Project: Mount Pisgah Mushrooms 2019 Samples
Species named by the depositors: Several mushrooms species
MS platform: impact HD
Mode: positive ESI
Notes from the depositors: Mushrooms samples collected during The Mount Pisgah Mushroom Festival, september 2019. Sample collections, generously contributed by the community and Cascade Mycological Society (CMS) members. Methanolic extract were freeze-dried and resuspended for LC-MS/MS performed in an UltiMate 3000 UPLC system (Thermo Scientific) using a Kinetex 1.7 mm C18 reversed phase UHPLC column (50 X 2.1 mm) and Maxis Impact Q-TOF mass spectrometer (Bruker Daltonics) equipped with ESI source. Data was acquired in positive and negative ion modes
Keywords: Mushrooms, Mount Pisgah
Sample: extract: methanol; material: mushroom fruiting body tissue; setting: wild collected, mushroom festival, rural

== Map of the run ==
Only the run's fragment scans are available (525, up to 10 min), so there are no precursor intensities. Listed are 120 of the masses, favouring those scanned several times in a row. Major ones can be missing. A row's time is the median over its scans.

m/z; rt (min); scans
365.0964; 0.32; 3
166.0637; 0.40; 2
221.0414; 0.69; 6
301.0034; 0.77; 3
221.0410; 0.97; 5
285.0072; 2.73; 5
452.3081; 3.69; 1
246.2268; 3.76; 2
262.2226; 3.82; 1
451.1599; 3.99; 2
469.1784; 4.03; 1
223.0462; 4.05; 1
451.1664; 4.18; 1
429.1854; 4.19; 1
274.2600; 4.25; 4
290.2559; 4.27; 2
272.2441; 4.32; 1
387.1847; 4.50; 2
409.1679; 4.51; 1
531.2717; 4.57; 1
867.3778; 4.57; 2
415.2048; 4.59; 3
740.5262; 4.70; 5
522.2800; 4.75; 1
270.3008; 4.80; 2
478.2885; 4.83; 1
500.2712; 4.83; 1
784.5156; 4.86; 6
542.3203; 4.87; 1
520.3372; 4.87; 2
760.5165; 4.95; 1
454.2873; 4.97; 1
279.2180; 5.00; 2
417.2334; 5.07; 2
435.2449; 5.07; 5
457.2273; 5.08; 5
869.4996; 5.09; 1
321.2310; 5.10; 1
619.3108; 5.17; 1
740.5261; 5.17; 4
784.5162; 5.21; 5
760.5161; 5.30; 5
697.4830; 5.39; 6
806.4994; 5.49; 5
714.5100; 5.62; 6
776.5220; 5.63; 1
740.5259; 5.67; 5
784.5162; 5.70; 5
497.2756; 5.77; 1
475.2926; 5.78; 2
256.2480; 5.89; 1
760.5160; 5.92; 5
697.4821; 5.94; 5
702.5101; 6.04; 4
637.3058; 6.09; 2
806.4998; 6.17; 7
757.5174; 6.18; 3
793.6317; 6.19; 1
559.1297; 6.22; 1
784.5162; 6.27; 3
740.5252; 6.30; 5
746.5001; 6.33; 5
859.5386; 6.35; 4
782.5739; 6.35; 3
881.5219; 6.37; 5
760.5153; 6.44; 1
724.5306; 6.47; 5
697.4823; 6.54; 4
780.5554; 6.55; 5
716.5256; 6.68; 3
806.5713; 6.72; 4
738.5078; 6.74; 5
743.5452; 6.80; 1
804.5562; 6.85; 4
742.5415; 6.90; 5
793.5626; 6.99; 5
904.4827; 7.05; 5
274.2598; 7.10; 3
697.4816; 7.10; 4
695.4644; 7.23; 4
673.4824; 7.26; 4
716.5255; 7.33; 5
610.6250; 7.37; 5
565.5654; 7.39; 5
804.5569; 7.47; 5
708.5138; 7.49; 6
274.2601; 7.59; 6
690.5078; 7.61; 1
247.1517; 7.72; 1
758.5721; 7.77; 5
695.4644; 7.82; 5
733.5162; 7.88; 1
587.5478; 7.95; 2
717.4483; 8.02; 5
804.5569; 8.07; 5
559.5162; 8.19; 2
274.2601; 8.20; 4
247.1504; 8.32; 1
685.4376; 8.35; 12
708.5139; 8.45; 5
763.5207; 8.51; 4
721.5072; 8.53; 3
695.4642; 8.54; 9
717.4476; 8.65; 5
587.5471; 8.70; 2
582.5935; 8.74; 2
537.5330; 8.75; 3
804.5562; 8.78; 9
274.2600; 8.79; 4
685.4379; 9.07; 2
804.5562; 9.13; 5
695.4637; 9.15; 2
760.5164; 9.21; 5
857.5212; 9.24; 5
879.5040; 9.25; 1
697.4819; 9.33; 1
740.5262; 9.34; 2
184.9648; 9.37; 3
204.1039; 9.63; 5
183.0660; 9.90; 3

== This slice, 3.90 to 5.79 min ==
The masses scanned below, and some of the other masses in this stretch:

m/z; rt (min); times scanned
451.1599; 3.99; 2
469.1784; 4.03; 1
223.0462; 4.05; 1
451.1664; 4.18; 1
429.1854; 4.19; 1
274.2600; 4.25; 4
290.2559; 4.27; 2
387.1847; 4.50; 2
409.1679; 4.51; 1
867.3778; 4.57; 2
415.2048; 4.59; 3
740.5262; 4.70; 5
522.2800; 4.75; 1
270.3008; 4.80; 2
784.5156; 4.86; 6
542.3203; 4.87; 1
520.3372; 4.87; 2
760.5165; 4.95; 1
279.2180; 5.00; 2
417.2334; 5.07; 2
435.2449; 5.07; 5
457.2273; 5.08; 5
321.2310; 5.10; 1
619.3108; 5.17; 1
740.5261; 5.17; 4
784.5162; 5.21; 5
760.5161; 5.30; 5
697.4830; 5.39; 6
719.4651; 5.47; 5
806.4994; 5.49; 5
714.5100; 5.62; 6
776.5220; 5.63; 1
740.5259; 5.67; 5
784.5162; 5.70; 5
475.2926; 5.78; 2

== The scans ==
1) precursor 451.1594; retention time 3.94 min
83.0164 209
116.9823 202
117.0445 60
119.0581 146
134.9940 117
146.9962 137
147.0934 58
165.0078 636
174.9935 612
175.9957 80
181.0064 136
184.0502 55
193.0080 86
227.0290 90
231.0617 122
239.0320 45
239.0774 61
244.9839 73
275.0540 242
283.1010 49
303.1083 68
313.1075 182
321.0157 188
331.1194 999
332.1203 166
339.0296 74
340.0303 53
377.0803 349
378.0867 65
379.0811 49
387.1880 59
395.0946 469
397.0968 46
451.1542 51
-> Neutral losses: C4H8 to 395.0946. No confident formula. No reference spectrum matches.

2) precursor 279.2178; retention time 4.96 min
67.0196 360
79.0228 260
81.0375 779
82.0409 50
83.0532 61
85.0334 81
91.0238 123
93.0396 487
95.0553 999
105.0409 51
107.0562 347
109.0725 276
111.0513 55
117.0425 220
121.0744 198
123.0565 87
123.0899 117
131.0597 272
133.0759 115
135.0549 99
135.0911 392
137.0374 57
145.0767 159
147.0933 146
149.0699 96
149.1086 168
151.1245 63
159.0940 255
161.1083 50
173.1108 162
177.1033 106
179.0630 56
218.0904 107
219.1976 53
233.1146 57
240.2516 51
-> No confident formula. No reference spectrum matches.

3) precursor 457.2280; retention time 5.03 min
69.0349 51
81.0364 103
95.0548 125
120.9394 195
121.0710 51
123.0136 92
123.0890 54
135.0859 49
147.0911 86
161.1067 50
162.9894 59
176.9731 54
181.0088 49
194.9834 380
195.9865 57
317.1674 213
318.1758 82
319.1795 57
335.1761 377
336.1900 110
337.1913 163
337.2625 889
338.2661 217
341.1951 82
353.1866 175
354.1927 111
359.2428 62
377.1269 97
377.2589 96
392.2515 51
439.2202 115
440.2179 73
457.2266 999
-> Neutral losses: HPO3 to 377.2589. No confident formula. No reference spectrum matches.

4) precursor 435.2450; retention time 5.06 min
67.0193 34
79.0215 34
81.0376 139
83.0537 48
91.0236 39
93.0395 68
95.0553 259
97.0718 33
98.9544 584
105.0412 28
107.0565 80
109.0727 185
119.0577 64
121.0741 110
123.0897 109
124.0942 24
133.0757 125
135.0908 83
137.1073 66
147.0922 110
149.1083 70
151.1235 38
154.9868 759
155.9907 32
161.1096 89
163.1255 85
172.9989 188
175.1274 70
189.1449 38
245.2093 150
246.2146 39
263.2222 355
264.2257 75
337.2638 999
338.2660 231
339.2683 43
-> No confident formula. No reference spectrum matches.

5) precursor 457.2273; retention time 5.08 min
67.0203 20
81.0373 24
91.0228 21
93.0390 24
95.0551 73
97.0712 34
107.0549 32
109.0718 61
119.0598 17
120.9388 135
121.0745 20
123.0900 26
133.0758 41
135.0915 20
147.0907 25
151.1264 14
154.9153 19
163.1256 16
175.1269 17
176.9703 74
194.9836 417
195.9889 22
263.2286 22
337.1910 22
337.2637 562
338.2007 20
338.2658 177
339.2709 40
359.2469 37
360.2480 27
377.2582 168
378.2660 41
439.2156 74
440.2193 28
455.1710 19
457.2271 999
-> Neutral losses: H2O to 439.2156, HPO3 to 377.2582. No confident formula. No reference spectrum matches.

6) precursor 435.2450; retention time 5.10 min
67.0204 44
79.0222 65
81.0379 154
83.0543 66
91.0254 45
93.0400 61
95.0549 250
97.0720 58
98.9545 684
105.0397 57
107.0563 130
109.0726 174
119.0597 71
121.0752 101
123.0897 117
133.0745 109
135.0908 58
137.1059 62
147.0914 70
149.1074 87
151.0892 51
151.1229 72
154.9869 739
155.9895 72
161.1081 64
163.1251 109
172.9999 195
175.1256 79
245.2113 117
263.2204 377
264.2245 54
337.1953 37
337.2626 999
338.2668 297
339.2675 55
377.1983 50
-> No confident formula. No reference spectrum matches.

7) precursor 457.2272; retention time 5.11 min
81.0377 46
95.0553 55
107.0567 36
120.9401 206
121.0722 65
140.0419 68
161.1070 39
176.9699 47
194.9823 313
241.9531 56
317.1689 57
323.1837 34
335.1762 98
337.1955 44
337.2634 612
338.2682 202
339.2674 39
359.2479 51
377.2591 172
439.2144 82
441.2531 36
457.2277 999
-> Neutral losses: H2O to 439.2144, HPO3 to 377.2591. No confident formula. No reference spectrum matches.

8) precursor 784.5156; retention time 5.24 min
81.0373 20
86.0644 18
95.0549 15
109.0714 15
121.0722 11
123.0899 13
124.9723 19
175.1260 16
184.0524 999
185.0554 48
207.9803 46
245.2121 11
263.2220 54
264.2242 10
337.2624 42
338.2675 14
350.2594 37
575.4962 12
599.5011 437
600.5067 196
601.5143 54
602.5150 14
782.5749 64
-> [M+H]+ of PS 36:4, C42H74NO10P (rule-based lipid annotation).
Assigned peaks: 263.2220 C14H31O4+ | 599.5011 C39H67O4+

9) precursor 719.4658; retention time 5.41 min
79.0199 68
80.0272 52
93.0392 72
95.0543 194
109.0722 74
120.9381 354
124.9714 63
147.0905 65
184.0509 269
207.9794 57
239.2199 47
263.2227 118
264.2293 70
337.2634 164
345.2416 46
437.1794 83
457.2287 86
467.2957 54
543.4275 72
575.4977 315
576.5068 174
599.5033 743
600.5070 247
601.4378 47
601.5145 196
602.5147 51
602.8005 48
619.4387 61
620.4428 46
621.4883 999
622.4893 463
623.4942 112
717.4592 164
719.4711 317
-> Tentative composition C39H69NaO8P+.
Assigned peaks: 184.0509 C12H8O2+• | 263.2227 C14H31O4+ | 599.5033 C37H68NaO4+ | 621.4883 C39H66NaO4+

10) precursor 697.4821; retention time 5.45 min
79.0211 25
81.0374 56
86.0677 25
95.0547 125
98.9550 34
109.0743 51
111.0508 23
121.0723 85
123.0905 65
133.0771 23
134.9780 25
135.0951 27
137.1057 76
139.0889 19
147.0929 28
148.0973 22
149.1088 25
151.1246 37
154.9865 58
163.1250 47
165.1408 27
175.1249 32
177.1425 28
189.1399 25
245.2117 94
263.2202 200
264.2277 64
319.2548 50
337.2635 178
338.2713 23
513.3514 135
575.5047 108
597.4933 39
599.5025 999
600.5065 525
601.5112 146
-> Likely formula C39H69O8P ([M+H]+, ion C39H70O8P+).

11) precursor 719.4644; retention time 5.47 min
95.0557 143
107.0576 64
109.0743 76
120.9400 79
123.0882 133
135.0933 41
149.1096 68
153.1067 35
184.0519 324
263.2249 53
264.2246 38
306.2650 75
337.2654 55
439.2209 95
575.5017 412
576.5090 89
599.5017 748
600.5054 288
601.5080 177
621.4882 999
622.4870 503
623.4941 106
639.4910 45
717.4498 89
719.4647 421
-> Tentative composition C39H69NaO8P+.
Assigned peaks: 184.0519 C12H8O2+• | 439.2209 C21H37NaO6P+ | 599.5017 C37H68NaO4+ | 621.4882 C39H66NaO4+ | 719.4647 C39H69NaO8P+ (precursor)

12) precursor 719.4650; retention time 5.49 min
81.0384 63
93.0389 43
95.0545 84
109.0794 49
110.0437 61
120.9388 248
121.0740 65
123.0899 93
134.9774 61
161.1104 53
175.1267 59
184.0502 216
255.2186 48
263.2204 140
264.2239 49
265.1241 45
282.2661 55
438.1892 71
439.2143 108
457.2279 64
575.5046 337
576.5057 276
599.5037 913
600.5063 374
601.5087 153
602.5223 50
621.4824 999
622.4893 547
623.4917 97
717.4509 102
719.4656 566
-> Tentative composition C39H69NaO8P+.
Assigned peaks: 263.2204 C14H31O4+ | 575.5046 C37H67O4+ | 599.5037 C37H68NaO4+ | 621.4824 C39H66NaO4+ | 719.4656 C39H69NaO8P+ (precursor)

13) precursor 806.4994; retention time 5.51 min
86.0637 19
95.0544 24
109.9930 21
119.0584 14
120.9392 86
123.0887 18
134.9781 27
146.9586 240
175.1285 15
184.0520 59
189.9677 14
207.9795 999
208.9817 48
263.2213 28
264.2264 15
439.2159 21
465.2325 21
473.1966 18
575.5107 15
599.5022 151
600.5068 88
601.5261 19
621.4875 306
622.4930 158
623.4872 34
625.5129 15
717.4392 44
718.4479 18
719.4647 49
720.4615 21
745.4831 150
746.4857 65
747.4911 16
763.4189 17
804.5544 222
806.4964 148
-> Level 3: PS 38:7 | C44H72NO10P | [M+H]+. Only the total of carbons and double bonds is known.
Assigned peaks: 599.5022 C39H67O4+ | 719.4647 C41H68O8P+ | 745.4831 C43H70O8P+ | 806.4964 C44H73NO10P+ (precursor)

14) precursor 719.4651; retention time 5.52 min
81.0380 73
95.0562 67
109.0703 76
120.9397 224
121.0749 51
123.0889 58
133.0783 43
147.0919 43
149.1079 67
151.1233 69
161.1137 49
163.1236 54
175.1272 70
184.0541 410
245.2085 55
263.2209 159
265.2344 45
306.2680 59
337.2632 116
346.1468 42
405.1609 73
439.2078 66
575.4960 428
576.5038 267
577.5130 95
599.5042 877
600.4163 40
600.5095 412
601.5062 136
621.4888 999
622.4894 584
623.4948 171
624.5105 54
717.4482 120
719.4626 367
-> Tentative composition C39H69NaO8P+.

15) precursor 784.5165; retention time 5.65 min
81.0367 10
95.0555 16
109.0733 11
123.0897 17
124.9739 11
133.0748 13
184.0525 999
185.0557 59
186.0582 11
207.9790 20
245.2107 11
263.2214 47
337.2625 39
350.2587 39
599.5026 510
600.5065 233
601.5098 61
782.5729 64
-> Likely the lipid PS 34:1 (C40H76NO10P, [M+Na]+). Another ion of the same compound would help confirm this.
Assigned peaks: 263.2214 C14H31O4+

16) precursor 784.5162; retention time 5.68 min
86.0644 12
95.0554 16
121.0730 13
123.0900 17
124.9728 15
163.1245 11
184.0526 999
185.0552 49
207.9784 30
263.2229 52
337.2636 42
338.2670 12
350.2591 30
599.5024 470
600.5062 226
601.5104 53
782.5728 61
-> Likely the lipid PS 34:1 (C40H76NO10P, [M+Na]+). Another ion of the same compound would help confirm this.
Assigned peaks: 263.2229 C14H31O4+

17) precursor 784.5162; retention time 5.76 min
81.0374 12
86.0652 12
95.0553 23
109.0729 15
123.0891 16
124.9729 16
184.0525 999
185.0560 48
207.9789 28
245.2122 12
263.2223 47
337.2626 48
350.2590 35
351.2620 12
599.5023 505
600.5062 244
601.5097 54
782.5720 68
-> Tentatively the lipid PS 34:1 (C40H76NO10P, [M+Na]+). Another ion of the same compound would help confirm this.
Assigned peaks: 263.2223 C14H31O4+

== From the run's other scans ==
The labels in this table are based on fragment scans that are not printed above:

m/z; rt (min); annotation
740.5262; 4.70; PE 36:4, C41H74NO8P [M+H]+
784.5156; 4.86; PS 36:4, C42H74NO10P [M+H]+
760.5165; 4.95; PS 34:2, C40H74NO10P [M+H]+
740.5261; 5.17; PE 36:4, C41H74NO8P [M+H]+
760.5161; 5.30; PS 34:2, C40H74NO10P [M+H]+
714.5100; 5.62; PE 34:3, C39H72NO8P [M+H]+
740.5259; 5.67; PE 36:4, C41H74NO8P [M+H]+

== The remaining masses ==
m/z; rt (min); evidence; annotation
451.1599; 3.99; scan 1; not assigned
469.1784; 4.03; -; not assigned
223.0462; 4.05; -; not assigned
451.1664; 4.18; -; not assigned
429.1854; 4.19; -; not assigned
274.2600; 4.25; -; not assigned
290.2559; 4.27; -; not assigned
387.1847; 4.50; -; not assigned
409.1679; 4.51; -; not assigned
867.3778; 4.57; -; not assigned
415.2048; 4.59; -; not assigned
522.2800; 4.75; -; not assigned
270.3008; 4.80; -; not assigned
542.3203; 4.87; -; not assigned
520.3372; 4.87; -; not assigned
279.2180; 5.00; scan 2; not assigned
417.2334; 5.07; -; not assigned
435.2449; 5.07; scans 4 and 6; not assigned
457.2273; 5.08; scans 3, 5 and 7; not assigned
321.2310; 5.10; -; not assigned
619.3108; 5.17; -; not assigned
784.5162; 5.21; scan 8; PS 36:4, C42H74NO10P [M+H]+
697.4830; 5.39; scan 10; probably C39H69O8P [M+H]+
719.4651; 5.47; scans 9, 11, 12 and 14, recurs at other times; tentatively C39H69NaO8P+ (perhaps background, or a peak's tail)
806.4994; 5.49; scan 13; PS 38:7, C44H72NO10P [M+H]+
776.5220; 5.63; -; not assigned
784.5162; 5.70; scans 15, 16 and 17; likely PS 34:1, C40H76NO10P [M+Na]+
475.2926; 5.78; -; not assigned